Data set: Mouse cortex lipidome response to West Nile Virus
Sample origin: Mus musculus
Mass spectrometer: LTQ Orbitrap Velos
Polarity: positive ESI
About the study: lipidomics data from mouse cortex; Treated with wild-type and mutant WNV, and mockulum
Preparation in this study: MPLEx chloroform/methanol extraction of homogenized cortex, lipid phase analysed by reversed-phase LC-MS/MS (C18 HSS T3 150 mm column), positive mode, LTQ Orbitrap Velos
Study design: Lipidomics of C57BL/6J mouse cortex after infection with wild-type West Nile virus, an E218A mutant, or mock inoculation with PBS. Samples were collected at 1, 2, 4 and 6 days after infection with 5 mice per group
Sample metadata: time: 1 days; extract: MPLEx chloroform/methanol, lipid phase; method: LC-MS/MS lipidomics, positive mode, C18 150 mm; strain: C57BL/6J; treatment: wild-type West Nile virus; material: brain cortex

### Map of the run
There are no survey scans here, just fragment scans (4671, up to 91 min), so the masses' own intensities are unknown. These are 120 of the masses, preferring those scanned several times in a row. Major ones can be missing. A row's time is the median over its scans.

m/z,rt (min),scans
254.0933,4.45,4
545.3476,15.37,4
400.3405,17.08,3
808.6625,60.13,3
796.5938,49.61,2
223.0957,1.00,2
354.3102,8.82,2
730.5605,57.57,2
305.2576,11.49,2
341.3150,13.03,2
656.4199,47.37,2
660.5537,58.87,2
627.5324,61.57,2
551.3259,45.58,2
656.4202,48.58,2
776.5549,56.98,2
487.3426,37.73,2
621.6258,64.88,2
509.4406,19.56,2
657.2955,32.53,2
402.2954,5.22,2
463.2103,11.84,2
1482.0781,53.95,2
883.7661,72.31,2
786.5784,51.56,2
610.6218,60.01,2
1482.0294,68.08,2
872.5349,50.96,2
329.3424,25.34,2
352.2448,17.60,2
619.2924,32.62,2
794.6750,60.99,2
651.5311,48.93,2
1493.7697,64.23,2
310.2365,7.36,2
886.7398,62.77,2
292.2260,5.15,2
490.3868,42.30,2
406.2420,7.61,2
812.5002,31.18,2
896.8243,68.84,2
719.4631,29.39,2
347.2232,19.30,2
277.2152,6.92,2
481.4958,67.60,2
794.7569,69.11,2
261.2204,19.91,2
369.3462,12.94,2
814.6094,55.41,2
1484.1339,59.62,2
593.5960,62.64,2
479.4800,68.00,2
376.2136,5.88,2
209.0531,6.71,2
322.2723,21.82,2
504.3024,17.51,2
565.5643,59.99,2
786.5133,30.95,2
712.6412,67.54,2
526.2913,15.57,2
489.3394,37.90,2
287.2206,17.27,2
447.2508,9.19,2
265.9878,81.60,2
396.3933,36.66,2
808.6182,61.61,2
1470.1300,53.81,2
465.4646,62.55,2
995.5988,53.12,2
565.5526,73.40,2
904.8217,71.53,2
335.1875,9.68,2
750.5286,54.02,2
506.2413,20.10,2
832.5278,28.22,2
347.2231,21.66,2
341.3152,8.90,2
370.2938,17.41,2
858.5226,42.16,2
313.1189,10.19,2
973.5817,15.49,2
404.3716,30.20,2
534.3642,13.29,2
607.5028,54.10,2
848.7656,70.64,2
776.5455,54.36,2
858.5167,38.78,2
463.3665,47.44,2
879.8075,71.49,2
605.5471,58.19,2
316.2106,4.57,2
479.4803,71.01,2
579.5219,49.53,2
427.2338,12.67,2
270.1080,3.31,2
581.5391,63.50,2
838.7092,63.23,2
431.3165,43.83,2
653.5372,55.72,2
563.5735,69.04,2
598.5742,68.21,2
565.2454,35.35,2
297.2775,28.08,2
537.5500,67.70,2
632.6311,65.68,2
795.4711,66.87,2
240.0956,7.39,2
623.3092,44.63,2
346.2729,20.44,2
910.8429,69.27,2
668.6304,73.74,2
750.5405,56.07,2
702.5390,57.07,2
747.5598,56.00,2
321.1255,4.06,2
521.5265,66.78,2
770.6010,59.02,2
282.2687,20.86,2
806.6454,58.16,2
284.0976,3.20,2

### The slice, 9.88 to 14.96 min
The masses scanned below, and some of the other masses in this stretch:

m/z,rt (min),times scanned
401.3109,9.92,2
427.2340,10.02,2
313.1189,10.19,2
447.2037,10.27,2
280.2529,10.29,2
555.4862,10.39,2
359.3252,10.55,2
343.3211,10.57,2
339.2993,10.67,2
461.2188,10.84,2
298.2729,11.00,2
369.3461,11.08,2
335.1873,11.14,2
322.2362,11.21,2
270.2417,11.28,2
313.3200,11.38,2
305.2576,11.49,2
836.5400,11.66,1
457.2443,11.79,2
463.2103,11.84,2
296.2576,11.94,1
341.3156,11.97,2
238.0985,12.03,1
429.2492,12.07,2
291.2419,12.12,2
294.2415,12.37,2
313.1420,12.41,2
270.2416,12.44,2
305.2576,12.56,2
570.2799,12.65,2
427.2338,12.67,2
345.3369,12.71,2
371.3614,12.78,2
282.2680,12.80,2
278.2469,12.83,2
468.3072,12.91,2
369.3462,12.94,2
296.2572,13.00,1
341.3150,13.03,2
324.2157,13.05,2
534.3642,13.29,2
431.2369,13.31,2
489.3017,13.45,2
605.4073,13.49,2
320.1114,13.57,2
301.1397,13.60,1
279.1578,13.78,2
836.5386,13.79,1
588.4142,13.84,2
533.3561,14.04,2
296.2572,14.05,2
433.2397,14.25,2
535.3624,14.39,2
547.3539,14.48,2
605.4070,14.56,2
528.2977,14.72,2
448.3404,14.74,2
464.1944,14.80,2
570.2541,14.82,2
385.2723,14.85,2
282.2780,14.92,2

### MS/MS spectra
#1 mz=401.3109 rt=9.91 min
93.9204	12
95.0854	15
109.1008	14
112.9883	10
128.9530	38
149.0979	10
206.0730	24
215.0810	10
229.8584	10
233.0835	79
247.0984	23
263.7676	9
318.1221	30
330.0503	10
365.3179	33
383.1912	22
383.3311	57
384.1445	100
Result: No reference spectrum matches. No confident formula. By mass alone: 109.1008 C8H13+, 95.0854 C7H11+.

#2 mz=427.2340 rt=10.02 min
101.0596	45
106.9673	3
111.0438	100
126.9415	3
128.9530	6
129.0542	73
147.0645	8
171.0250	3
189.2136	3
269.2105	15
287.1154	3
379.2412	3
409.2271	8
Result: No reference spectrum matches. Formula candidates: C19H41O6P2+, score 0.62; C20H35N4O4S+, score 0.08. If right, neutral C19H40O6P2, [M+H]+. Under C19H41O6P2+: assigned ions: 409.2271 C19H39O5P2+, 269.2105 C16H29O3+, 129.0542 C6H9O3+, 111.0438 C6H7O2+, 101.0596 C5H9O2+.

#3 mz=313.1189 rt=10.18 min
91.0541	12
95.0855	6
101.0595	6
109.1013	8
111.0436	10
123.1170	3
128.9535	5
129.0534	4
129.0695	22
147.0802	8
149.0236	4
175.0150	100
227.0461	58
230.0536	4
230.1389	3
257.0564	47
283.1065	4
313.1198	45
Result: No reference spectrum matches. Formula candidates: C15H22O5P+, score 0.48. Losses from the precursor: C4H8 to 257.0564. By mass alone: 129.0695 C10H9+, 109.1013 C8H13+, 101.0595 C5H9O2+, 95.0855 C7H11+, 91.0541 C7H7+.

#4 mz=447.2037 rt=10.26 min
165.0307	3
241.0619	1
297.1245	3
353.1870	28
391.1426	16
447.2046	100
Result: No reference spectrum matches. Formula candidates: C21H37O6P2+, score 0.41. Losses from the precursor: C4H8 to 391.1426.

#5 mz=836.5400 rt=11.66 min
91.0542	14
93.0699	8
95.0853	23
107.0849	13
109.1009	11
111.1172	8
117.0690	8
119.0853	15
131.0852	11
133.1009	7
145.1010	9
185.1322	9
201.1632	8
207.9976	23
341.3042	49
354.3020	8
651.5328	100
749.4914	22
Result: [M+H]+ of PS 40:6, C46H78NO10P (rule-based lipid annotation).
Fragment ions:
m/z 341.3042 C21H41O3+
m/z 201.1632 C15H21+
m/z 185.1322 C14H17+
m/z 145.1010 C11H13+
m/z 133.1009 C10H13+
m/z 131.0852 C10H11+
m/z 119.0853 C9H11+
m/z 117.0690 C9H9+
m/z 111.1172 C8H15+
m/z 109.1009 C8H13+
m/z 107.0849 C8H11+
m/z 95.0853 C7H11+
m/z 93.0699 C7H9+
m/z 91.0542 C7H7+

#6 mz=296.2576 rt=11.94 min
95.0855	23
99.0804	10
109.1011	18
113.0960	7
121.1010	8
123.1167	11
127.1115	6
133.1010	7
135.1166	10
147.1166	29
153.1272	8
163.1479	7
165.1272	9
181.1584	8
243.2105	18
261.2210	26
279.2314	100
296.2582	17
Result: Composition C18H34NO2+; not identified further. (p = 1.00).
Fragment ions:
m/z 296.2582 C18H34NO2+ precursor
m/z 279.2314 C18H31O2+ (NH3 lost)
m/z 261.2210 C18H29O+ (H2O + NH3 lost)
m/z 243.2105 C18H27+ (2 H2O + NH3 lost)
m/z 181.1584 C12H21O+ (C6H13NO lost)
m/z 165.1272 C11H17O+ (C7H17NO lost)
m/z 163.1479 C12H19+ (C6H15NO2 lost)
m/z 153.1272 C10H17O+ (C8H17NO lost)
m/z 147.1166 C11H15+
m/z 135.1166 C10H15+ (C8H19NO2 lost)
m/z 133.1010 C10H13+
m/z 127.1115 C8H15O+ (C10H19NO lost)
m/z 123.1167 C9H15+ (C9H19NO2 lost)
m/z 121.1010 C9H13+ (C9H21NO2 lost)
m/z 113.0960 C7H13O+ (C11H21NO lost)
m/z 109.1011 C8H13+ (C10H21NO2 lost)
m/z 99.0804 C6H11O+ (C12H23NO lost)
m/z 95.0855 C7H11+

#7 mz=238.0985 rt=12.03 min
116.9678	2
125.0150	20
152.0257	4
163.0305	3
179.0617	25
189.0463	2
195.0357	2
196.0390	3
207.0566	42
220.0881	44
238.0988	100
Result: Neutral formula C13H16ClNO ([M+H]+); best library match Ketamine, SMILES CNC1(c2ccccc2Cl)CCCCC1=O.
Fragment ions:
m/z 238.0988 C13H17ClNO+ precursor
m/z 220.0881 C13H15ClN+ (H2O lost)
m/z 207.0566 C12H12ClO+ (CH5N lost)
m/z 189.0463 C12H10Cl+
m/z 179.0617 C11H12Cl+ (C2H5NO lost)
m/z 163.0305 C10H8Cl+ (C3H9NO lost)
m/z 152.0257 C8H7ClN+ (C5H10O lost)
m/z 125.0150 C7H6Cl+ chlorobenzyl

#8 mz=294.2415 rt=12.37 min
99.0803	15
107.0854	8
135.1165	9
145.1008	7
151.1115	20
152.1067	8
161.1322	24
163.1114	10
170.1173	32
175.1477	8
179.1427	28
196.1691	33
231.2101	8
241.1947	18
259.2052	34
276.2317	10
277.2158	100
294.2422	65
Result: Composition C18H32NO2+; not identified further. (p = 1.00).
Fragment ions:
m/z 294.2422 C18H32NO2+ precursor
m/z 277.2158 C18H29O2+ (NH3 lost)
m/z 276.2317 C18H30NO+ (H2O lost)
m/z 259.2052 C18H27O+ (H2O + NH3 lost)
m/z 241.1947 C18H25+ (2 H2O + NH3 lost)
m/z 231.2101 C17H27+ (CH5NO2 lost)
m/z 196.1691 C12H22NO+ (C6H10O lost)
m/z 179.1427 C12H19O+ (C6H13NO lost)
m/z 175.1477 C13H19+ (C5H13NO2 lost)
m/z 170.1173 C9H16NO2+ (C9H16 lost)
m/z 163.1114 C11H15O+ (C7H17NO lost)
m/z 161.1322 C12H17+ (C6H15NO2 lost)
m/z 152.1067 C9H14NO+ (C9H18O lost)
m/z 151.1115 C10H15O+ (C8H17NO lost)
m/z 145.1008 C11H13+
m/z 135.1165 C10H15+ (C8H17NO2 lost)
m/z 107.0854 C8H11+ (C10H21NO2 lost)
m/z 99.0803 C6H11O+ (C12H21NO lost)

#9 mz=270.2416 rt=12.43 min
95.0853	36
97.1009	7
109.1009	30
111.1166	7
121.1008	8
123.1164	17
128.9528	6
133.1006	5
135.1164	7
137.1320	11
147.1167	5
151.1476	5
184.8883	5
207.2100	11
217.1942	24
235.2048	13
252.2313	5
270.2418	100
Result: Composition C16H32NO2+; not identified further. (p = 0.99).
Fragment ions:
m/z 270.2418 C16H32NO2+ precursor
m/z 252.2313 C16H30NO+ (H2O lost)
m/z 235.2048 C16H27O+ (H2O + NH3 lost)
m/z 217.1942 C16H25+ (2 H2O + NH3 lost)
m/z 207.2100 C15H27+ (CH5NO2 lost)
m/z 151.1476 C11H19+ (C5H13NO2 lost)
m/z 147.1167 C11H15+
m/z 137.1320 C10H17+ (C6H15NO2 lost)
m/z 135.1164 C10H15+
m/z 133.1006 C10H13+
m/z 123.1164 C9H15+ (C7H17NO2 lost)
m/z 121.1008 C9H13+
m/z 111.1166 C8H15+ (C8H17NO2 lost)
m/z 109.1009 C8H13+ (C8H19NO2 lost)
m/z 97.1009 C7H13+ (C9H19NO2 lost)
m/z 95.0853 C7H11+ (C9H21NO2 lost)

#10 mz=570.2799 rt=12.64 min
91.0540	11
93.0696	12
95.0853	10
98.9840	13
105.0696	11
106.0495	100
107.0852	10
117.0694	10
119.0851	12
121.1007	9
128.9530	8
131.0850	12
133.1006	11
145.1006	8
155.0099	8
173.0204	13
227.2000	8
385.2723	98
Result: C28H44NO9P, seen as [M+H]+: LPS 22:6.
Fragment ions:
m/z 173.0204 C3H10O6P+
m/z 155.0099 C3H8O5P+
m/z 145.1006 C11H13+
m/z 133.1006 C10H13+
m/z 131.0850 C10H11+
m/z 121.1007 C9H13+
m/z 119.0851 C9H11+
m/z 117.0694 C9H9+
m/z 107.0852 C8H11+
m/z 106.0495 C3H8NO3+
m/z 105.0696 C8H9+
m/z 98.9840 H4O4P+
m/z 95.0853 C7H11+
m/z 93.0696 C7H9+
m/z 91.0540 C7H7+

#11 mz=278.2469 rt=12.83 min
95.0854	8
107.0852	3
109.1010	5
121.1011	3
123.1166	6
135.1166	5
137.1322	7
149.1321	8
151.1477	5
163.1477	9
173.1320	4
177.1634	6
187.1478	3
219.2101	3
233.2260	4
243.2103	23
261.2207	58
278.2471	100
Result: Composition C18H32NO+; not identified further. (p = 0.98).
Fragment ions:
m/z 278.2471 C18H32NO+ precursor
m/z 261.2207 C18H29O+ (NH3 lost)
m/z 243.2103 C18H27+ (H2O + NH3 lost)
m/z 233.2260 C17H29+ (CH3NO lost)
m/z 219.2101 C16H27+ (C2H5NO lost)
m/z 177.1634 C13H21+ (C5H11NO lost)
m/z 163.1477 C12H19+ (C6H13NO lost)
m/z 151.1477 C11H19+ (C7H13NO lost)
m/z 149.1321 C11H17+ (C7H15NO lost)
m/z 137.1322 C10H17+ (C8H15NO lost)
m/z 135.1166 C10H15+ (C8H17NO lost)
m/z 123.1166 C9H15+ (C9H17NO lost)
m/z 121.1011 C9H13+ (C9H19NO lost)
m/z 109.1010 C8H13+ (C10H19NO lost)
m/z 107.0852 C8H11+ (C10H21NO lost)
m/z 95.0854 C7H11+ (C11H21NO lost)

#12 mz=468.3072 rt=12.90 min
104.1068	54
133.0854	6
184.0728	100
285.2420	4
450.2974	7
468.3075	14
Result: Lipid: LPC 14:0 (C22H46NO7P, [M+H]+). The spectrum gives chain length, not branching or attachment site.
Fragment ions:
m/z 468.3075 C22H47NO7P+ precursor
m/z 450.2974 C22H45NO6P+ (H2O lost)
m/z 184.0728 C5H15NO4P+
m/z 133.0854 C6H13O3+
m/z 104.1068 C5H14NO+

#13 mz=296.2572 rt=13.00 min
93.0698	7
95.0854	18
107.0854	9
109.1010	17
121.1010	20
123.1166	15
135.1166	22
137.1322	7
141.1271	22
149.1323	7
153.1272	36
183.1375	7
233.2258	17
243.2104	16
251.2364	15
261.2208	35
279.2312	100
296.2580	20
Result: Composition C18H34NO2+; not identified further. (p = 0.98).
Fragment ions:
m/z 296.2580 C18H34NO2+ precursor
m/z 279.2312 C18H31O2+ (NH3 lost)
m/z 261.2208 C18H29O+ (H2O + NH3 lost)
m/z 251.2364 C17H31O+ (CH3NO lost)
m/z 243.2104 C18H27+ (2 H2O + NH3 lost)
m/z 233.2258 C17H29+ (CH5NO2 lost)
m/z 183.1375 C11H19O2+ (C7H15N lost)
m/z 153.1272 C10H17O+ (C8H17NO lost)
m/z 149.1323 C11H17+ (C7H17NO2 lost)
m/z 141.1271 C9H17O+ (C9H17NO lost)
m/z 137.1322 C10H17+ (C8H17NO2 lost)
m/z 135.1166 C10H15+ (C8H19NO2 lost)
m/z 123.1166 C9H15+ (C9H19NO2 lost)
m/z 121.1010 C9H13+ (C9H21NO2 lost)
m/z 109.1010 C8H13+ (C10H21NO2 lost)
m/z 107.0854 C8H11+ (C10H23NO2 lost)
m/z 95.0854 C7H11+
m/z 93.0698 C7H9+

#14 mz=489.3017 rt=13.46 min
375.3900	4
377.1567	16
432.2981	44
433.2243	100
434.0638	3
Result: Best ion formula, uncertain: C29H44O4P+. What was isolated is the M+2 isotope of that ion.

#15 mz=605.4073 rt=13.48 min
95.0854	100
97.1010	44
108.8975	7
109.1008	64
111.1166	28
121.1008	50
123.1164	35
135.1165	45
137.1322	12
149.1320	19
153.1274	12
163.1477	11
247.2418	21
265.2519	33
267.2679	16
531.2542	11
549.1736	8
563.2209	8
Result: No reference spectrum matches. No confident formula. By mass alone: 163.1477 C12H19+, 153.1274 C10H17O+, 149.1320 C11H17+, 137.1322 C10H17+, 135.1165 C10H15+, 123.1164 C9H15+, 121.1008 C9H13+, 111.1166 C8H15+, 109.1008 C8H13+, 97.1010 C7H13+, 95.0854 C7H11+.

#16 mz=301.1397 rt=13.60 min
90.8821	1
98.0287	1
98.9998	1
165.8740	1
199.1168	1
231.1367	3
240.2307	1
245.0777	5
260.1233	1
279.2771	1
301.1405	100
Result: Likely formula C16H22O4 ([M+Na]+, ion C16H22NaO4+). Another ion of the same compound would help confirm this. (p = 0.93).
Fragment ions:
m/z 301.1405 C16H22NaO4+ precursor
m/z 245.0777 C12H14NaO4+ (C4H8 lost)
m/z 231.1367 C15H19O2+ (CH3NaO2 lost)

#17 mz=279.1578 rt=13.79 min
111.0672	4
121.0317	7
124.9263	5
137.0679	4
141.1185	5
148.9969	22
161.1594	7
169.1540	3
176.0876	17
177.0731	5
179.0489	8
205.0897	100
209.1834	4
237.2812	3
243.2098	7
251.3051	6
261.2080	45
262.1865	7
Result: Composition C16H23O4+; not identified further. A better scan would help confirm this. Much of the strong signal is not assigned to this ion.

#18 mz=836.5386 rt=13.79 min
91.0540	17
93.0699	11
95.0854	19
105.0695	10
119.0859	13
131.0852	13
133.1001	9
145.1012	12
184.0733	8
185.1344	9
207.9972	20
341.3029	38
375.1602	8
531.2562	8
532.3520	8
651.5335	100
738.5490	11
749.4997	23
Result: Lipid: PS 40:6 (C46H78NO10P, [M+H]+).
Fragment ions:
m/z 341.3029 C21H41O3+
m/z 145.1012 C11H13+
m/z 133.1001 C10H13+
m/z 131.0852 C10H11+
m/z 119.0859 C9H11+
m/z 105.0695 C8H9+
m/z 95.0854 C7H11+
m/z 93.0699 C7H9+
m/z 91.0540 C7H7+

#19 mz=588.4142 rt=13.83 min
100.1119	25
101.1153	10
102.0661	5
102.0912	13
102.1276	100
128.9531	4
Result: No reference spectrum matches. No confident formula. By mass alone: 102.1276 C6H16N+, 102.0912 C5H12NO+, 102.0661 C3H8N3O+, 100.1119 C6H14N+.

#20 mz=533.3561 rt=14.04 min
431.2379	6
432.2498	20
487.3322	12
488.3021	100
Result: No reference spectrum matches. Formula candidates: C30H49N2O6+, score 0.25.

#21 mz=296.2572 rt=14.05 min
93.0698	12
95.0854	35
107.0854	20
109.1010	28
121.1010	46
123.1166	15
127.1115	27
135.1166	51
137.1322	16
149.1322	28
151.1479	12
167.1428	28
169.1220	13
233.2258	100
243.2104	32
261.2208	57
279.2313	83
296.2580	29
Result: Composition C18H34NO2+; not identified further. (p = 1.00).
Fragment ions:
m/z 296.2580 C18H34NO2+ precursor
m/z 279.2313 C18H31O2+ (NH3 lost)
m/z 261.2208 C18H29O+ (H2O + NH3 lost)
m/z 243.2104 C18H27+ (2 H2O + NH3 lost)
m/z 233.2258 C17H29+ (CH5NO2 lost)
m/z 169.1220 C10H17O2+ (C8H17N lost)
m/z 167.1428 C11H19O+ (C7H15NO lost)
m/z 151.1479 C11H19+ (C7H15NO2 lost)
m/z 149.1322 C11H17+ (C7H17NO2 lost)
m/z 137.1322 C10H17+ (C8H17NO2 lost)
m/z 135.1166 C10H15+ (C8H19NO2 lost)
m/z 127.1115 C8H15O+ (C10H19NO lost)
m/z 123.1166 C9H15+ (C9H19NO2 lost)
m/z 121.1010 C9H13+ (C9H21NO2 lost)
m/z 109.1010 C8H13+ (C10H21NO2 lost)
m/z 107.0854 C8H11+ (C10H23NO2 lost)
m/z 95.0854 C7H11+
m/z 93.0698 C7H9+

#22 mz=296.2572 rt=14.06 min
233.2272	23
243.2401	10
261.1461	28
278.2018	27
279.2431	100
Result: Composition C18H34NO2+; not identified further. A better scan would help confirm this. Much of the strong signal is not assigned to this ion.

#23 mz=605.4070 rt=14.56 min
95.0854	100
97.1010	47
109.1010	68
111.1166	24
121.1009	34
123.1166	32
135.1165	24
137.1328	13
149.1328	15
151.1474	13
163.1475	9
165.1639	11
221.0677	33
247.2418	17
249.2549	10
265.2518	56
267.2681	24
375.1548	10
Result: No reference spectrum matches. No confident formula. By mass alone: 165.1639 C12H21+, 163.1475 C12H19+, 151.1474 C11H19+, 149.1328 C11H17+, 137.1328 C10H17+, 135.1165 C10H15+, 123.1166 C9H15+, 121.1009 C9H13+, 111.1166 C8H15+, 109.1010 C8H13+, 97.1010 C7H13+, 95.0854 C7H11+.

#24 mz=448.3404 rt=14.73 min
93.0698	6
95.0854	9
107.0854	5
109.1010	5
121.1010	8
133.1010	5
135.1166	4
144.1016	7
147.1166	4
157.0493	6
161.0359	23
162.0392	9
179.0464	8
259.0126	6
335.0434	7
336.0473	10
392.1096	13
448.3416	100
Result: Best ion formula, uncertain: C27H46NO4+.

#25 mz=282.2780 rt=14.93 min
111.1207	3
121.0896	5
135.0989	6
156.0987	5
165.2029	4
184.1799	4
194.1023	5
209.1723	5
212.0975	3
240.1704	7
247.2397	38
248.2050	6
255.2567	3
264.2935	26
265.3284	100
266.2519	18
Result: Best ion formula, uncertain: C18H36NO+. Much of the strong signal is not assigned to this ion.

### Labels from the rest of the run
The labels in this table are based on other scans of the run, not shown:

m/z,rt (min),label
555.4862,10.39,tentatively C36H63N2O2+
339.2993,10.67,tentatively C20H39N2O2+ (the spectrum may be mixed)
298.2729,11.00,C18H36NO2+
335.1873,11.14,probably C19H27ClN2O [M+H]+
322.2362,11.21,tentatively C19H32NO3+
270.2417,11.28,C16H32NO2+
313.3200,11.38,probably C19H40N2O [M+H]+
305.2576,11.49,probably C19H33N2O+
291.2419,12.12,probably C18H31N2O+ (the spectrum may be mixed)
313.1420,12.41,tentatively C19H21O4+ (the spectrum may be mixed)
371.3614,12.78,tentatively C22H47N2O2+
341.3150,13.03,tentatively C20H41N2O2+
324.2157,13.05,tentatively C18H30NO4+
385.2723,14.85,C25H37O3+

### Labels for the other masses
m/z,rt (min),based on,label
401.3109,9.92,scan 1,unlabelled
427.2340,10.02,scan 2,unlabelled
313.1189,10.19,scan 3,unlabelled
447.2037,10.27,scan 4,unlabelled
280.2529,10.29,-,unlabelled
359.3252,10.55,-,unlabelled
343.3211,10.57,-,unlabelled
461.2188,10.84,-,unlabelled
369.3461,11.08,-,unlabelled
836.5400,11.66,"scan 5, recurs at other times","PS 40:6, C46H78NO10P [M+H]+ (perhaps background, or a peak's tail)"
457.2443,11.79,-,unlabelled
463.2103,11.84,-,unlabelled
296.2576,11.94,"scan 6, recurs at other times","C18H34NO2+ (perhaps background, or a peak's tail)"
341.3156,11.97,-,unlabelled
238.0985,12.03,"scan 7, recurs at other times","putatively Ketamine, C13H16ClNO [M+H]+ (perhaps background, or a peak's tail)"
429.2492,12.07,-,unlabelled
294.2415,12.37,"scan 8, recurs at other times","C18H32NO2+ (perhaps background, or a peak's tail)"
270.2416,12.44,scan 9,C16H32NO2+
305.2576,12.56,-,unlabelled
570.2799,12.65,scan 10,"putatively LPS 22:6, C28H44NO9P [M+H]+"
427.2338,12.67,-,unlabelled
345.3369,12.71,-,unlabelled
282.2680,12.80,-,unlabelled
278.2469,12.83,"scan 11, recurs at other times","C18H32NO+ (perhaps background, or a peak's tail)"
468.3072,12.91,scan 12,"LPC 14:0, C22H46NO7P [M+H]+"
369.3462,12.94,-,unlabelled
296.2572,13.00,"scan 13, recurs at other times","C18H34NO2+ (perhaps background, or a peak's tail)"
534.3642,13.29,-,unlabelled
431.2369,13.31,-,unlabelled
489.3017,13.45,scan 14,perhaps an isotope peak of C29H44O4P+
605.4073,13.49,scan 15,unlabelled
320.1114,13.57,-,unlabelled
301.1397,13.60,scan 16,probably C16H22O4 [M+Na]+
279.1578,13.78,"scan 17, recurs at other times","probably C16H23O4+ (the spectrum may be mixed) (perhaps background, or a peak's tail)"
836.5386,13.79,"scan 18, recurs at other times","PS 40:6, C46H78NO10P [M+H]+ (perhaps background, or a peak's tail)"
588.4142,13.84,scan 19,unlabelled
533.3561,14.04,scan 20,unlabelled
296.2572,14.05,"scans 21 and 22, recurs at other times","C18H34NO2+ (perhaps background, or a peak's tail)"
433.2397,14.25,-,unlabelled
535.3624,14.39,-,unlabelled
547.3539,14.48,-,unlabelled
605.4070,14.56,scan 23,unlabelled
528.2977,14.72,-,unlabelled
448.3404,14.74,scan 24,tentatively C27H46NO4+
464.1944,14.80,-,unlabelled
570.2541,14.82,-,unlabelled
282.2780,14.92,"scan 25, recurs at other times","tentatively C18H36NO+ (the spectrum may be mixed) (perhaps background, or a peak's tail)"